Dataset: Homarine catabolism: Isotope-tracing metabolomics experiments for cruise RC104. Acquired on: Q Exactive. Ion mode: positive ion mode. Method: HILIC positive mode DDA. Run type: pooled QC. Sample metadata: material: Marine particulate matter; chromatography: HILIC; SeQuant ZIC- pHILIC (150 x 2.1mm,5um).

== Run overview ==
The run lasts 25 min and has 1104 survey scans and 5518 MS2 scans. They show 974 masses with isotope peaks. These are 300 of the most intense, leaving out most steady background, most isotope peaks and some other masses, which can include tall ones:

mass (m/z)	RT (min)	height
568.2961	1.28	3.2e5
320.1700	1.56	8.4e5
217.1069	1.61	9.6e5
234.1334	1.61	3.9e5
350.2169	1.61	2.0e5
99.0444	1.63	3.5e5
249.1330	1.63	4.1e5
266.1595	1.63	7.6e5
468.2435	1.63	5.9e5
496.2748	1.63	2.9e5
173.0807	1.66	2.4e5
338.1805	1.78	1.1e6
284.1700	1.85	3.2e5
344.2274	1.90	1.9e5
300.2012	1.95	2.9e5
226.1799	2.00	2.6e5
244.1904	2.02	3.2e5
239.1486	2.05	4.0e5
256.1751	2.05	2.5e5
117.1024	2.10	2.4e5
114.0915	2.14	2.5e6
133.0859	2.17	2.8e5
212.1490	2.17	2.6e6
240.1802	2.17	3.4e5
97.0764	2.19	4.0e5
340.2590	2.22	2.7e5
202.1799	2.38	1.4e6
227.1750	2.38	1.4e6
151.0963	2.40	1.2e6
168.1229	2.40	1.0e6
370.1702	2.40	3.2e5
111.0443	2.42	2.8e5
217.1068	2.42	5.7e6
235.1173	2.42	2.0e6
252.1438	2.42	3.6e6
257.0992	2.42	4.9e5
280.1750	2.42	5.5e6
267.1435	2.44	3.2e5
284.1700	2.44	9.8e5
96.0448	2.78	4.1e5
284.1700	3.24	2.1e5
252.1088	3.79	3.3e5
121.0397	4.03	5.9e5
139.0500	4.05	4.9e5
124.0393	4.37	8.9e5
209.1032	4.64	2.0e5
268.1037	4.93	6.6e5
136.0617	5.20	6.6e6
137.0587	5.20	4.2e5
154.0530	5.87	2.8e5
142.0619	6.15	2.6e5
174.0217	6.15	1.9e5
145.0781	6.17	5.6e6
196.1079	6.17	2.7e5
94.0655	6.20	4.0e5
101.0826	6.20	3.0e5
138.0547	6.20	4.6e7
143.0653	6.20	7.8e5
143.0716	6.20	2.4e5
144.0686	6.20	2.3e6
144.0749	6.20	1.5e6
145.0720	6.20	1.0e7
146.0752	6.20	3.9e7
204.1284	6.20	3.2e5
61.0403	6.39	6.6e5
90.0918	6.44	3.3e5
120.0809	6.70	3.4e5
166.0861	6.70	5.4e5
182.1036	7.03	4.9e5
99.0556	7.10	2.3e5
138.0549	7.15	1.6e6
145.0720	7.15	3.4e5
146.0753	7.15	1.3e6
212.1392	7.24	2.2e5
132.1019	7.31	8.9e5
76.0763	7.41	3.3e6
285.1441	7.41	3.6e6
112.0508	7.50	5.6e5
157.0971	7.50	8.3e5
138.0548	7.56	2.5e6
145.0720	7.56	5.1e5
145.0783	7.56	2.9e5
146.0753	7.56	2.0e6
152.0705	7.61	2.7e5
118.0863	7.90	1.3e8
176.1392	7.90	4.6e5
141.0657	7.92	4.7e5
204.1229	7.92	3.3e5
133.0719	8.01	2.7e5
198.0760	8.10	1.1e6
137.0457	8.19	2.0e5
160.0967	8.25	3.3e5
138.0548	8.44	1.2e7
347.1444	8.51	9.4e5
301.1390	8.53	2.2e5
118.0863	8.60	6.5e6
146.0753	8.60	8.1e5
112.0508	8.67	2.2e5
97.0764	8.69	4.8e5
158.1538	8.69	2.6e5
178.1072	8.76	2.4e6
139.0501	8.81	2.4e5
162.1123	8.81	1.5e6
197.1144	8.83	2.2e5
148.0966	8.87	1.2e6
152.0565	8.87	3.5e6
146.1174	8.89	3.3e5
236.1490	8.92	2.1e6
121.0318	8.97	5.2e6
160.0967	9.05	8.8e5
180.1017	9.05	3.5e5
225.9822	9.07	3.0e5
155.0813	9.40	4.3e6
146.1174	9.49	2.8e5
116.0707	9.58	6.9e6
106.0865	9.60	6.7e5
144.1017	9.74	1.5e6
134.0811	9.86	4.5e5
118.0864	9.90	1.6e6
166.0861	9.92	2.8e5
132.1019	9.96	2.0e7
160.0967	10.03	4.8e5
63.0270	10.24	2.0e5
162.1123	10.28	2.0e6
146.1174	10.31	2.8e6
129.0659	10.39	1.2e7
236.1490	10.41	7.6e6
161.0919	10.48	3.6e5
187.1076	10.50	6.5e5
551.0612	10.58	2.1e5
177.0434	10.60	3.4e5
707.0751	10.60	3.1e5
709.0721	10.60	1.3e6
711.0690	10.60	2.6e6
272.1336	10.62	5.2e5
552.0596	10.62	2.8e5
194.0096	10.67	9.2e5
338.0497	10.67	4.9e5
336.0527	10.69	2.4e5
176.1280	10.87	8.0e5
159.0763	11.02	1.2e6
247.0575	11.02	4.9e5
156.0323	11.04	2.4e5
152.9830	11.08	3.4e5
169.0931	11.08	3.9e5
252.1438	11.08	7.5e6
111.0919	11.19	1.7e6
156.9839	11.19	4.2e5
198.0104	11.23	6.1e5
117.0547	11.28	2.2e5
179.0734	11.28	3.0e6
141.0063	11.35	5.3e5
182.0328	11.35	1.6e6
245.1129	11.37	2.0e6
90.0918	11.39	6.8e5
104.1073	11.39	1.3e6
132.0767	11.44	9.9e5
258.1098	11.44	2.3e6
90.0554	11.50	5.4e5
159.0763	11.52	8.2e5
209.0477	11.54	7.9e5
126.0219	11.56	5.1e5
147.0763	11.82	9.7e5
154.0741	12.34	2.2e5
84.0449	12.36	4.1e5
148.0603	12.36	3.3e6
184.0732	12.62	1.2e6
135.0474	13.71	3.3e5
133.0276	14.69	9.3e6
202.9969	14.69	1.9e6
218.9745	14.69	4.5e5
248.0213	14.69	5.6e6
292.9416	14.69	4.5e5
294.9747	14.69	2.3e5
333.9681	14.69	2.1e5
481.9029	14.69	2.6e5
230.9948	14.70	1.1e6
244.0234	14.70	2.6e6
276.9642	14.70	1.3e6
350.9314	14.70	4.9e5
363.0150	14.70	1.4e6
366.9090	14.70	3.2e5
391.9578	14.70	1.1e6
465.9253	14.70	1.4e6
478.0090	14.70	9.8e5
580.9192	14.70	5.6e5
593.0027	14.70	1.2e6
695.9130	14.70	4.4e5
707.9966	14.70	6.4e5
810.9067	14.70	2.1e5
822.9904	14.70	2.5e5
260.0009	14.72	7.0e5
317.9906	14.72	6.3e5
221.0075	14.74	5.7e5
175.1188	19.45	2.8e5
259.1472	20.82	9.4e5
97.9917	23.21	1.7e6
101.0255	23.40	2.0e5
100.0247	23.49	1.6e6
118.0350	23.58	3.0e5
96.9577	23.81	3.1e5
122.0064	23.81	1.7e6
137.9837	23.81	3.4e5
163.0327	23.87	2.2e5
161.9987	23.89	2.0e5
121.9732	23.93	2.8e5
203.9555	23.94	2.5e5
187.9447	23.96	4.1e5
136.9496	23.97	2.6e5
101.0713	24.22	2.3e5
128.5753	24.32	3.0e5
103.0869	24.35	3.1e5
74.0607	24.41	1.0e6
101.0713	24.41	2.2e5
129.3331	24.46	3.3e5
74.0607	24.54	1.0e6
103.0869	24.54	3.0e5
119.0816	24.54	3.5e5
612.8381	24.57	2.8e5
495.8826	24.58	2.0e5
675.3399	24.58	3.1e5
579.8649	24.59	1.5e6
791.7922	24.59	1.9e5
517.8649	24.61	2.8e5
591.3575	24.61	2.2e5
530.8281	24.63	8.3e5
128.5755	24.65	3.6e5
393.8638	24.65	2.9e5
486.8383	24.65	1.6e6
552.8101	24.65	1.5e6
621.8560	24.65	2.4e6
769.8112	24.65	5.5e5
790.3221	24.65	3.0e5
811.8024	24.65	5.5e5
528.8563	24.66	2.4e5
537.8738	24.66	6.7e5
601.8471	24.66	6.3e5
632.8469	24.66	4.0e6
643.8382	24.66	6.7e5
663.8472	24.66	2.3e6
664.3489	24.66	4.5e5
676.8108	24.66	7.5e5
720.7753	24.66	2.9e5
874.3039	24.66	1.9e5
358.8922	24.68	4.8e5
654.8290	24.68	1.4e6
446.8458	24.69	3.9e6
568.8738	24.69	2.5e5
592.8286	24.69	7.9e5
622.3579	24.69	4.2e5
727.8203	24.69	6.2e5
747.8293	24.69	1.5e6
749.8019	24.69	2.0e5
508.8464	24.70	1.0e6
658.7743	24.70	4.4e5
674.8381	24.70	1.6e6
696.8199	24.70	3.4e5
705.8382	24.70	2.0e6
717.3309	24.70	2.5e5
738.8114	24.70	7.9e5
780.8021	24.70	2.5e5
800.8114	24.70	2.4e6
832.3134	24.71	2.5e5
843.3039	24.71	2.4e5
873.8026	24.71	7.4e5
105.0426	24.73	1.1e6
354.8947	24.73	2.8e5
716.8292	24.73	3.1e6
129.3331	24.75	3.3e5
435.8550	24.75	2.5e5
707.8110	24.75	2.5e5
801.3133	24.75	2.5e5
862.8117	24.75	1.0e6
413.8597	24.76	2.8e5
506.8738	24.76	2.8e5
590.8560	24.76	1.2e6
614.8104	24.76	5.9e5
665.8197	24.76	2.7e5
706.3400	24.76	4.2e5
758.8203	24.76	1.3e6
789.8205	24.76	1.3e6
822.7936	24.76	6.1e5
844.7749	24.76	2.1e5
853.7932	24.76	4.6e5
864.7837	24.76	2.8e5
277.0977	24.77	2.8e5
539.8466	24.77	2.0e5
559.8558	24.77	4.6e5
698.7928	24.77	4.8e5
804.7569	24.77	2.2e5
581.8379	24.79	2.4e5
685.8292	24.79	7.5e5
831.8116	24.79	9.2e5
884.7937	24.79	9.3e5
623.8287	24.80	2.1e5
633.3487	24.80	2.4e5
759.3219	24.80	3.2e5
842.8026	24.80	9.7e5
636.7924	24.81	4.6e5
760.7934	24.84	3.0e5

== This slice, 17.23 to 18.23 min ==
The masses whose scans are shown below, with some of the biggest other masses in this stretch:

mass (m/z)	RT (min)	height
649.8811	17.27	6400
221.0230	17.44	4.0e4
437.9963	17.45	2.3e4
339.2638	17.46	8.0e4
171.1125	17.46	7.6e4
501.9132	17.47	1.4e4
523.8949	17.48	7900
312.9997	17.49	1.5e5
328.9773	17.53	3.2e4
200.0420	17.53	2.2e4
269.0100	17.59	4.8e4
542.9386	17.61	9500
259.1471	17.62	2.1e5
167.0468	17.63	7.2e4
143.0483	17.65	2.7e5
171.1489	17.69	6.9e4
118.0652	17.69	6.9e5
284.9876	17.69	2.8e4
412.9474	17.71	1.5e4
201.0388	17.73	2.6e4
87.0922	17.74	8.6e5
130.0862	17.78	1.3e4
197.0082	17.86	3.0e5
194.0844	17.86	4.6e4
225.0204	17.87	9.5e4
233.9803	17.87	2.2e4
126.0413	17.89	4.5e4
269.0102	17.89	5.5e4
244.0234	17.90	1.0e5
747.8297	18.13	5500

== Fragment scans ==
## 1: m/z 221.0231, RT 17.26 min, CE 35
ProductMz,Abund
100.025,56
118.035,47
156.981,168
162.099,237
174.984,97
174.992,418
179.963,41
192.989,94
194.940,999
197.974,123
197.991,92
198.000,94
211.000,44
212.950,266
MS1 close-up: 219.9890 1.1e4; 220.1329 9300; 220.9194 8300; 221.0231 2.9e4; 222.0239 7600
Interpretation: Reads as inorganic or metal-containing ion.

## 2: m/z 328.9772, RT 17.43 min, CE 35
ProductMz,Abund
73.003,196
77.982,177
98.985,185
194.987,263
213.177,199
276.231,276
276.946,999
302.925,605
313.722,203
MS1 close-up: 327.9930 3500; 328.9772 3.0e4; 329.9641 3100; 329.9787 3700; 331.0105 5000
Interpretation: Reads as inorganic or metal-containing ion.

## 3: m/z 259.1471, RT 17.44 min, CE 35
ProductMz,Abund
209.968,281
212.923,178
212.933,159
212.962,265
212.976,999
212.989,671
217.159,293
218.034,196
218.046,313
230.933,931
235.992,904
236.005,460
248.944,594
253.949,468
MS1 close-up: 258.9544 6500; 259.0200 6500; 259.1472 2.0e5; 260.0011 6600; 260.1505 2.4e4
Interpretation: Reads as inorganic or metal-containing ion. This scan alone may not settle the call.

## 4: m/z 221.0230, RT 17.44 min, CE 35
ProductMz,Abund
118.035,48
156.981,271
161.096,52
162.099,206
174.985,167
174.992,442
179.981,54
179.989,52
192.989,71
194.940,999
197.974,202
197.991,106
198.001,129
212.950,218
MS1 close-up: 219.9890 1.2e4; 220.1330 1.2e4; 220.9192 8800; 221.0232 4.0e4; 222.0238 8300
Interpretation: Reads as inorganic or metal-containing ion.

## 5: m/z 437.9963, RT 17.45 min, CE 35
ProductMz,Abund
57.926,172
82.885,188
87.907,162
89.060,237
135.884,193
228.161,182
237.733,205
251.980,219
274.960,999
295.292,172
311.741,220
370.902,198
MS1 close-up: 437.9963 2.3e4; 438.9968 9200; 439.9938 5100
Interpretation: Reads as inorganic or metal-containing ion.

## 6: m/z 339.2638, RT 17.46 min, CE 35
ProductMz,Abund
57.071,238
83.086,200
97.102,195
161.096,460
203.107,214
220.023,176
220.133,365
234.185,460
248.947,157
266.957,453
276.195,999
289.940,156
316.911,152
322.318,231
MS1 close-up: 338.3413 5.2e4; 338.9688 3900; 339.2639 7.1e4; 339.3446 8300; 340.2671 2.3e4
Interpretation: Ion formula probably C19H35N2O3+.

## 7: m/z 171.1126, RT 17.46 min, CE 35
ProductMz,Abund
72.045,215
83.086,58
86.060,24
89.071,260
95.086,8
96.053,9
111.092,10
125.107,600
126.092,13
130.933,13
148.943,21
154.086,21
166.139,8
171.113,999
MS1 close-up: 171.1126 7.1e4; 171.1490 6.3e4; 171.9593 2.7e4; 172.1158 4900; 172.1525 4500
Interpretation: C8H15N2O2+; most likely C8H14N2O2 as [M+H]+. No structure assigned. The spectrum may be mixed.
Peak formulas, by exact mass:
171.113: precursor
125.107: C7H13N2+ (CH2O2 lost)
89.071: C3H9N2O+ (C5H6O lost)
83.086: C6H11+ (C2H4N2O2 lost)
72.045: C3H6NO+ (C5H9NO lost)

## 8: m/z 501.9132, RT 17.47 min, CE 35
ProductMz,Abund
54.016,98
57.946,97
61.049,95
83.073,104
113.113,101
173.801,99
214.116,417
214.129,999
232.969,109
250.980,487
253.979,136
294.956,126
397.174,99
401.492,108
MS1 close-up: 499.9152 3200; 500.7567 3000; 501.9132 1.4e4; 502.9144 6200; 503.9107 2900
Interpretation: Reads as inorganic or metal-containing ion. This scan alone may not settle the call.

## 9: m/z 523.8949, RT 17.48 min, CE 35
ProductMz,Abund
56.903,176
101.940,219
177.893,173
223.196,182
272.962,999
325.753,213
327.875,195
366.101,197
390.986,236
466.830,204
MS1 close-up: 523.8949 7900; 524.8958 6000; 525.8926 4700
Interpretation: Reads as inorganic or metal-containing ion.

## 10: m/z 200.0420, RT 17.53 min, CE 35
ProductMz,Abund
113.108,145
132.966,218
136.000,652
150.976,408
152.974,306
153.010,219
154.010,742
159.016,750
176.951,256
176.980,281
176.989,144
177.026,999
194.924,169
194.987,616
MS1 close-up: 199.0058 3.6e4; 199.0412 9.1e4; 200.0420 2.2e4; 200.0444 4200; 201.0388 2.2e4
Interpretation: Formula: undetermined. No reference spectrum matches.

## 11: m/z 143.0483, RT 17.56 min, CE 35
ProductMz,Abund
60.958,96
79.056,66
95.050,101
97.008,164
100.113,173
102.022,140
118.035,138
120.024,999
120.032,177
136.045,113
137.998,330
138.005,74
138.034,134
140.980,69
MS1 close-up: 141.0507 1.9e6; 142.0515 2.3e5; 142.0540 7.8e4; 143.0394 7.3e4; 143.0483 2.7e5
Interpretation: Precursor loses C2H6O to 97.008. By mass alone: 95.050 C6H7O+. Formula: undetermined. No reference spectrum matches.

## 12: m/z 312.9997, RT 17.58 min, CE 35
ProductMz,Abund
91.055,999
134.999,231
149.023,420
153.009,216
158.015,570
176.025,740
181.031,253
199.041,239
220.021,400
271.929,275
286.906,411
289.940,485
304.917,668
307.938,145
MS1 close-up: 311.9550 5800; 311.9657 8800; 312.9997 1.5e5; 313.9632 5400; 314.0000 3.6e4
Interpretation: By mass alone: 149.023 C8H5O3+, 91.055 C7H7+. Formula: undetermined. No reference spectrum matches.

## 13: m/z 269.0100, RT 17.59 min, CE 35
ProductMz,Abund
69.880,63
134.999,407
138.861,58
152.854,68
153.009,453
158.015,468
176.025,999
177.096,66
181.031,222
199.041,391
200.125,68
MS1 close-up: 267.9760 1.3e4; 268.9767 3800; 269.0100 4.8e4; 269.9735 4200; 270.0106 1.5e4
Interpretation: Reads as metal adduct ion.

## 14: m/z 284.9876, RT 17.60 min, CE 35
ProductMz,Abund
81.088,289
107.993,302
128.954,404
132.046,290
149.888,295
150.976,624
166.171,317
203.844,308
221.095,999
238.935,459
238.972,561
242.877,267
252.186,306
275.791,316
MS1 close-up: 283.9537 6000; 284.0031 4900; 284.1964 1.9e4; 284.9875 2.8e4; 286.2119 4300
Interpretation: Reads as inorganic or metal-containing ion. This scan alone may not settle the call.

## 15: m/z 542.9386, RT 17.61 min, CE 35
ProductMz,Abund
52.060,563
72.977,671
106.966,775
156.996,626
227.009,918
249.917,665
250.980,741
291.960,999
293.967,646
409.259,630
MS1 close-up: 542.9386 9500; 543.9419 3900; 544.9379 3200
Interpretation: Reads as inorganic or metal-containing ion.

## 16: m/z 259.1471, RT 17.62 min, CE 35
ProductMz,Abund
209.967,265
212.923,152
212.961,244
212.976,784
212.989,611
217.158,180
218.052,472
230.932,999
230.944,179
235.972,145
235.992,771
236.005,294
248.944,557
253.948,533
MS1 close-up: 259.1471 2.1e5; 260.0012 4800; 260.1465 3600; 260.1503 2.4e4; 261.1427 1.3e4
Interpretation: Reads as inorganic or metal-containing ion. This scan alone may not settle the call.

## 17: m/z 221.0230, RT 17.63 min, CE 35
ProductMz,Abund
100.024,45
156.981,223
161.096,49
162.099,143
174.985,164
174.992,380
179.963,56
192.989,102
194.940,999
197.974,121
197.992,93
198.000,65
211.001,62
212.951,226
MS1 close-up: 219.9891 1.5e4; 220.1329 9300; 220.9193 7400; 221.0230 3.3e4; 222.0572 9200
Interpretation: Reads as inorganic or metal-containing ion.

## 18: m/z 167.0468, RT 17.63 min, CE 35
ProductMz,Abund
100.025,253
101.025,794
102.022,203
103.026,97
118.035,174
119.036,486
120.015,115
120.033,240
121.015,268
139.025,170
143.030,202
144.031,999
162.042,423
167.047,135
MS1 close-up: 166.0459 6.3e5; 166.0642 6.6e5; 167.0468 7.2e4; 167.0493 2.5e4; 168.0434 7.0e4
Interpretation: Formula: undetermined. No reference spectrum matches. The spectrum may be mixed.

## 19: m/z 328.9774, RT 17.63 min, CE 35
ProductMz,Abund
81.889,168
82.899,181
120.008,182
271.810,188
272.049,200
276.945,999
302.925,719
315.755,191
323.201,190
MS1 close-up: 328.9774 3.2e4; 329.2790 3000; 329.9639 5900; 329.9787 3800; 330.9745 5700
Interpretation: Reads as inorganic or metal-containing ion.

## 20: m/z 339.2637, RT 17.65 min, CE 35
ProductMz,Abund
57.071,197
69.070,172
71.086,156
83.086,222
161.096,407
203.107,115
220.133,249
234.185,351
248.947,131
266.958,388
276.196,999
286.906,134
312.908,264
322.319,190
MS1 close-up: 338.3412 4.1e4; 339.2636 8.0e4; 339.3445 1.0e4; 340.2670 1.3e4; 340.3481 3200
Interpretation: By mass alone: 83.086 C6H11+, 69.070 C5H9+. Formula: undetermined. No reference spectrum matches.

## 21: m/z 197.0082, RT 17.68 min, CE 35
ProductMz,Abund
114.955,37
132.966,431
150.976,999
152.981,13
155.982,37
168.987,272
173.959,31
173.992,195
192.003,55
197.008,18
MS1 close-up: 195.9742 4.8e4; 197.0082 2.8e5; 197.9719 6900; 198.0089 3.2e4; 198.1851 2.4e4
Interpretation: Reads as inorganic or metal-containing ion.

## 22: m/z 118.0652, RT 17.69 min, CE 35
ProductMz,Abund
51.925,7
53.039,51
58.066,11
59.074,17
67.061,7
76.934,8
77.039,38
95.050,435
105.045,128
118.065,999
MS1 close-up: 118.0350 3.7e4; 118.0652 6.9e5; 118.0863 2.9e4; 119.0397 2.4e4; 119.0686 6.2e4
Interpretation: Ion formula probably C8H8N+.

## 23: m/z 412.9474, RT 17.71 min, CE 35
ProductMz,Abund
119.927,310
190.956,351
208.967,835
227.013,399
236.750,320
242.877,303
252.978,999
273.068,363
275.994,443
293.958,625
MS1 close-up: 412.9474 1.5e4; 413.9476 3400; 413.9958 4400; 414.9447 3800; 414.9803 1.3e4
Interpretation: Reads as inorganic or metal-containing ion.

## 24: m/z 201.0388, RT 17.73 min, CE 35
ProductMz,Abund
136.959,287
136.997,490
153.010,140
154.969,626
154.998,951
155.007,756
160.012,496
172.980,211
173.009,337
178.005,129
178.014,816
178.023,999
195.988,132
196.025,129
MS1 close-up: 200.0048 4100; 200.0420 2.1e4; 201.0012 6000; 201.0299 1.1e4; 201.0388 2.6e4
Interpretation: Precursor loses C2H4 to 173.009, C2H6O to 154.998. By mass alone: 173.009 C6H5O6+. Formula: undetermined. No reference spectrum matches.

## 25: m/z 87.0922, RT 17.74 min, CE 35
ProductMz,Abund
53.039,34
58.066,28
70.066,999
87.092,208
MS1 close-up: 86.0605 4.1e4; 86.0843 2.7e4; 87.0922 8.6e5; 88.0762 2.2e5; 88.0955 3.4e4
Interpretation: C4H11N2+; most likely C4H10N2 as [M+H]+. No structure assigned.
Peak formulas, by exact mass:
87.092: precursor
70.066: C4H8N+ (NH3 lost)
Possible structures for C4H10N2 [M+H]+ (probability):
2-methylprop-1-ene-1,1-diamine, CC(C)=C(N)N, p=0.11
1-imino-2-methylpropan-2-amine, CC(C)(N)C=N, p=0.04
but-3-ene-1,1-diamine, C=CCC(N)N, p=0.04
2-(methylideneamino)propan-2-amine, C=NC(C)(C)N, p=0.04
pyrrolidin-3-amine, NC1CCNC1, p=0.03
something else, p=0.74

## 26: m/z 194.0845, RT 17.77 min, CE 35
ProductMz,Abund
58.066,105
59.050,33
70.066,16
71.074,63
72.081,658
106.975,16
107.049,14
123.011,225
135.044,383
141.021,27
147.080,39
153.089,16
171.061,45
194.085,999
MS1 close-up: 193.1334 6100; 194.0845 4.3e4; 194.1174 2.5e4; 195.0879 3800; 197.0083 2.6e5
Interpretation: Ion formula probably C7H16NO3S+.
Peak formulas, by exact mass:
194.085: precursor
123.011: C3H7O3S+ (C4H9N lost)
72.081: C4H10N+
59.050: C3H7O+
58.066: C3H8N+

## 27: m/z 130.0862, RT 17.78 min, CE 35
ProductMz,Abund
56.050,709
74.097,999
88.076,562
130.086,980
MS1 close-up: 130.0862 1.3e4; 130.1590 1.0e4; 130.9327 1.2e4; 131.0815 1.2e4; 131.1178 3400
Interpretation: C6H12NO2+; most likely C6H11NO2 as [M+H]+. No structure assigned.
Peak formulas, by exact mass:
130.086: precursor
88.076: C4H10NO+ (C2H2O lost)
74.097: C4H12N+ (C2O2 lost)
56.050: C3H6N+ (C3H6O2 lost)
Possible structures for C6H11NO2 [M+H]+ (probability):
CC(=O)N1CCOCC1, p=0.08
1-(3-methoxyazetidin-1-yl)ethanone, COC1CN(C(C)=O)C1, p=0.04
something else, p=0.88

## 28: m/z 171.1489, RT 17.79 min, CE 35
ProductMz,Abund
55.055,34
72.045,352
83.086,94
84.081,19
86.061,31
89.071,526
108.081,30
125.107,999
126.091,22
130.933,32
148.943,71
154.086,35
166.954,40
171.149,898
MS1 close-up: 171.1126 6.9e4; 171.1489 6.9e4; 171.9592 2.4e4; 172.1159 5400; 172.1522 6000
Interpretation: C9H19N2O+; most likely C9H18N2O as [M+H]+. No structure assigned. This scan alone may not settle the call. The spectrum may be mixed.
Peak formulas, by exact mass:
171.149: precursor
125.107: C7H13N2+ (C2H6O lost)
89.071: C3H9N2O+ (C6H10 lost)
83.086: C6H11+ (C3H8N2O lost)
72.045: C3H6NO+ (C6H13N lost)
Possible structures for C9H18N2O [M+H]+ (probability):
3-Cyclohexyl-1,1-dimethylurea, CN(C)C(=O)NC1CCCCC1, p=0.14
something else, p=0.86

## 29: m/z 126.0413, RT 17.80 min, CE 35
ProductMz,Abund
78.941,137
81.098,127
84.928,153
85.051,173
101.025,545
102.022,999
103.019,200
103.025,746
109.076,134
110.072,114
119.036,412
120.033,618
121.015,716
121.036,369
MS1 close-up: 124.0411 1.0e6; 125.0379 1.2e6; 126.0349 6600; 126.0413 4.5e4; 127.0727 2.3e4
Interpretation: Formula: undetermined. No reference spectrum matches.

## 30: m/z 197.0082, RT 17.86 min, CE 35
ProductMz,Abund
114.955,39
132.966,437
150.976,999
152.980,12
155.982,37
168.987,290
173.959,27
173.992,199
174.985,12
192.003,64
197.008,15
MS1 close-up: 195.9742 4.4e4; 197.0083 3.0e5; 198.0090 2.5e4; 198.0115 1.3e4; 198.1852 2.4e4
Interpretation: Reads as inorganic or metal-containing ion.

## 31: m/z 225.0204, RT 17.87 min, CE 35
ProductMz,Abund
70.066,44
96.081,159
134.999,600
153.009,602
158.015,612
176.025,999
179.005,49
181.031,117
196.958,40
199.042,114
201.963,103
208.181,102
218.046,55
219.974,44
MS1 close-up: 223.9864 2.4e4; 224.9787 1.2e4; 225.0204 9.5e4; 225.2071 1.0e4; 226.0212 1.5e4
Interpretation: Precursor loses CO2 to 181.031. Formula: undetermined. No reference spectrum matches.

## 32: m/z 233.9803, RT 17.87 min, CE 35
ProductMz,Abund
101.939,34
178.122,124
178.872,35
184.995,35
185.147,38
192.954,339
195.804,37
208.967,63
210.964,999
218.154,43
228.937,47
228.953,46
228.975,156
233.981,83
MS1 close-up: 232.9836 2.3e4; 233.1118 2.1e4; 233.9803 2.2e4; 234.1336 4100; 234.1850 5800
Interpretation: Reads as inorganic or metal-containing ion.

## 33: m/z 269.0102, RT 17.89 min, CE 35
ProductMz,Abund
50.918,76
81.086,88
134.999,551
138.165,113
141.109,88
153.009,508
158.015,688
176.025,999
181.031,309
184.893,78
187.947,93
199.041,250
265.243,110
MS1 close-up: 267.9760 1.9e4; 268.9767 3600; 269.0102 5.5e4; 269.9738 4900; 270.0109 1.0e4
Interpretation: Reads as metal adduct ion.

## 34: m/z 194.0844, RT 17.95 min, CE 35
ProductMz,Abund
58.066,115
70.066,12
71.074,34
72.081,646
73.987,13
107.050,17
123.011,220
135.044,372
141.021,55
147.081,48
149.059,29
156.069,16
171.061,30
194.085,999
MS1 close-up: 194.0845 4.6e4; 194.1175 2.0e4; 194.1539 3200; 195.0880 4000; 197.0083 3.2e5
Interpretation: Ion formula probably C7H16NO3S+.
Peak formulas, by exact mass:
194.085: precursor
123.011: C3H7O3S+ (C4H9N lost)
72.081: C4H10N+
58.066: C3H8N+

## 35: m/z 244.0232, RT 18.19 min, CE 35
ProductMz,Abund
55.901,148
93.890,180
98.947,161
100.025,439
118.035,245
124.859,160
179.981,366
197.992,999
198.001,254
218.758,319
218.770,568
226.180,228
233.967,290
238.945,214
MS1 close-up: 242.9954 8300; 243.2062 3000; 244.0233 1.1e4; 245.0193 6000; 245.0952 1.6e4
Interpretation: Reads as inorganic or metal-containing ion.

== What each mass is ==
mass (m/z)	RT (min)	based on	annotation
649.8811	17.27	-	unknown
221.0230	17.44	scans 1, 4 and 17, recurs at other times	probably an inorganic or metal-containing ion (perhaps background, or a peak's tail)
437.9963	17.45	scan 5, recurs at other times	probably an inorganic or metal-containing ion (perhaps background, or a peak's tail)
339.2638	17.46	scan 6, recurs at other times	tentatively C19H35N2O3+ (perhaps background, or a peak's tail)
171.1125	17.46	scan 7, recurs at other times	probably C8H14N2O2 [M+H]+ (the spectrum may be mixed) (perhaps background, or a peak's tail)
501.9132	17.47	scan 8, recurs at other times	probably an inorganic or metal-containing ion (perhaps background, or a peak's tail)
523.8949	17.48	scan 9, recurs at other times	probably an inorganic or metal-containing ion (perhaps background, or a peak's tail)
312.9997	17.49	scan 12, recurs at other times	unknown (perhaps background, or a peak's tail)
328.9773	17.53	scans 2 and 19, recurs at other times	probably an inorganic or metal-containing ion (perhaps background, or a peak's tail)
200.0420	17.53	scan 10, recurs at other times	unknown (perhaps background, or a peak's tail)
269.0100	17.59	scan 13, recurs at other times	probably a metal adduct ion (perhaps background, or a peak's tail)
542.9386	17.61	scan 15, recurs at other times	probably an inorganic or metal-containing ion (perhaps background, or a peak's tail)
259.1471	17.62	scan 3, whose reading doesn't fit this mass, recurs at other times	unknown (perhaps background, or a peak's tail)
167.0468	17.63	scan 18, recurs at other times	unknown (perhaps background, or a peak's tail)
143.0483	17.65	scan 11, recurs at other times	unknown (perhaps background, or a peak's tail)
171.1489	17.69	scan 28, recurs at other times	probably C9H18N2O [M+H]+ (the spectrum may be mixed) (perhaps background, or a peak's tail)
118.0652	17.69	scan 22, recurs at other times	tentatively C8H8N+ (perhaps background, or a peak's tail)
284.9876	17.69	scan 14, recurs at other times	probably an inorganic or metal-containing ion (perhaps background, or a peak's tail)
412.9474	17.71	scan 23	probably an inorganic or metal-containing ion
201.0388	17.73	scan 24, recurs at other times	unknown (perhaps background, or a peak's tail)
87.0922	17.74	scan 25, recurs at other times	probably C4H10N2 [M+H]+ (perhaps background, or a peak's tail)
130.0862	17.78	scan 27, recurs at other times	probably C6H11NO2 [M+H]+ (perhaps background, or a peak's tail)
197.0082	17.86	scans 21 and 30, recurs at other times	probably an inorganic or metal-containing ion (perhaps background, or a peak's tail)
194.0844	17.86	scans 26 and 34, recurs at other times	tentatively C7H16NO3S+ (perhaps background, or a peak's tail)
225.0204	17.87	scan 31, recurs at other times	unknown (perhaps background, or a peak's tail)
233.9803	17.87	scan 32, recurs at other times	probably an inorganic or metal-containing ion (perhaps background, or a peak's tail)
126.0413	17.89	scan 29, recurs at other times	unknown (perhaps background, or a peak's tail)
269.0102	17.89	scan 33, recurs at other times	probably a metal adduct ion (perhaps background, or a peak's tail)
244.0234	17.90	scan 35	probably an inorganic or metal-containing ion
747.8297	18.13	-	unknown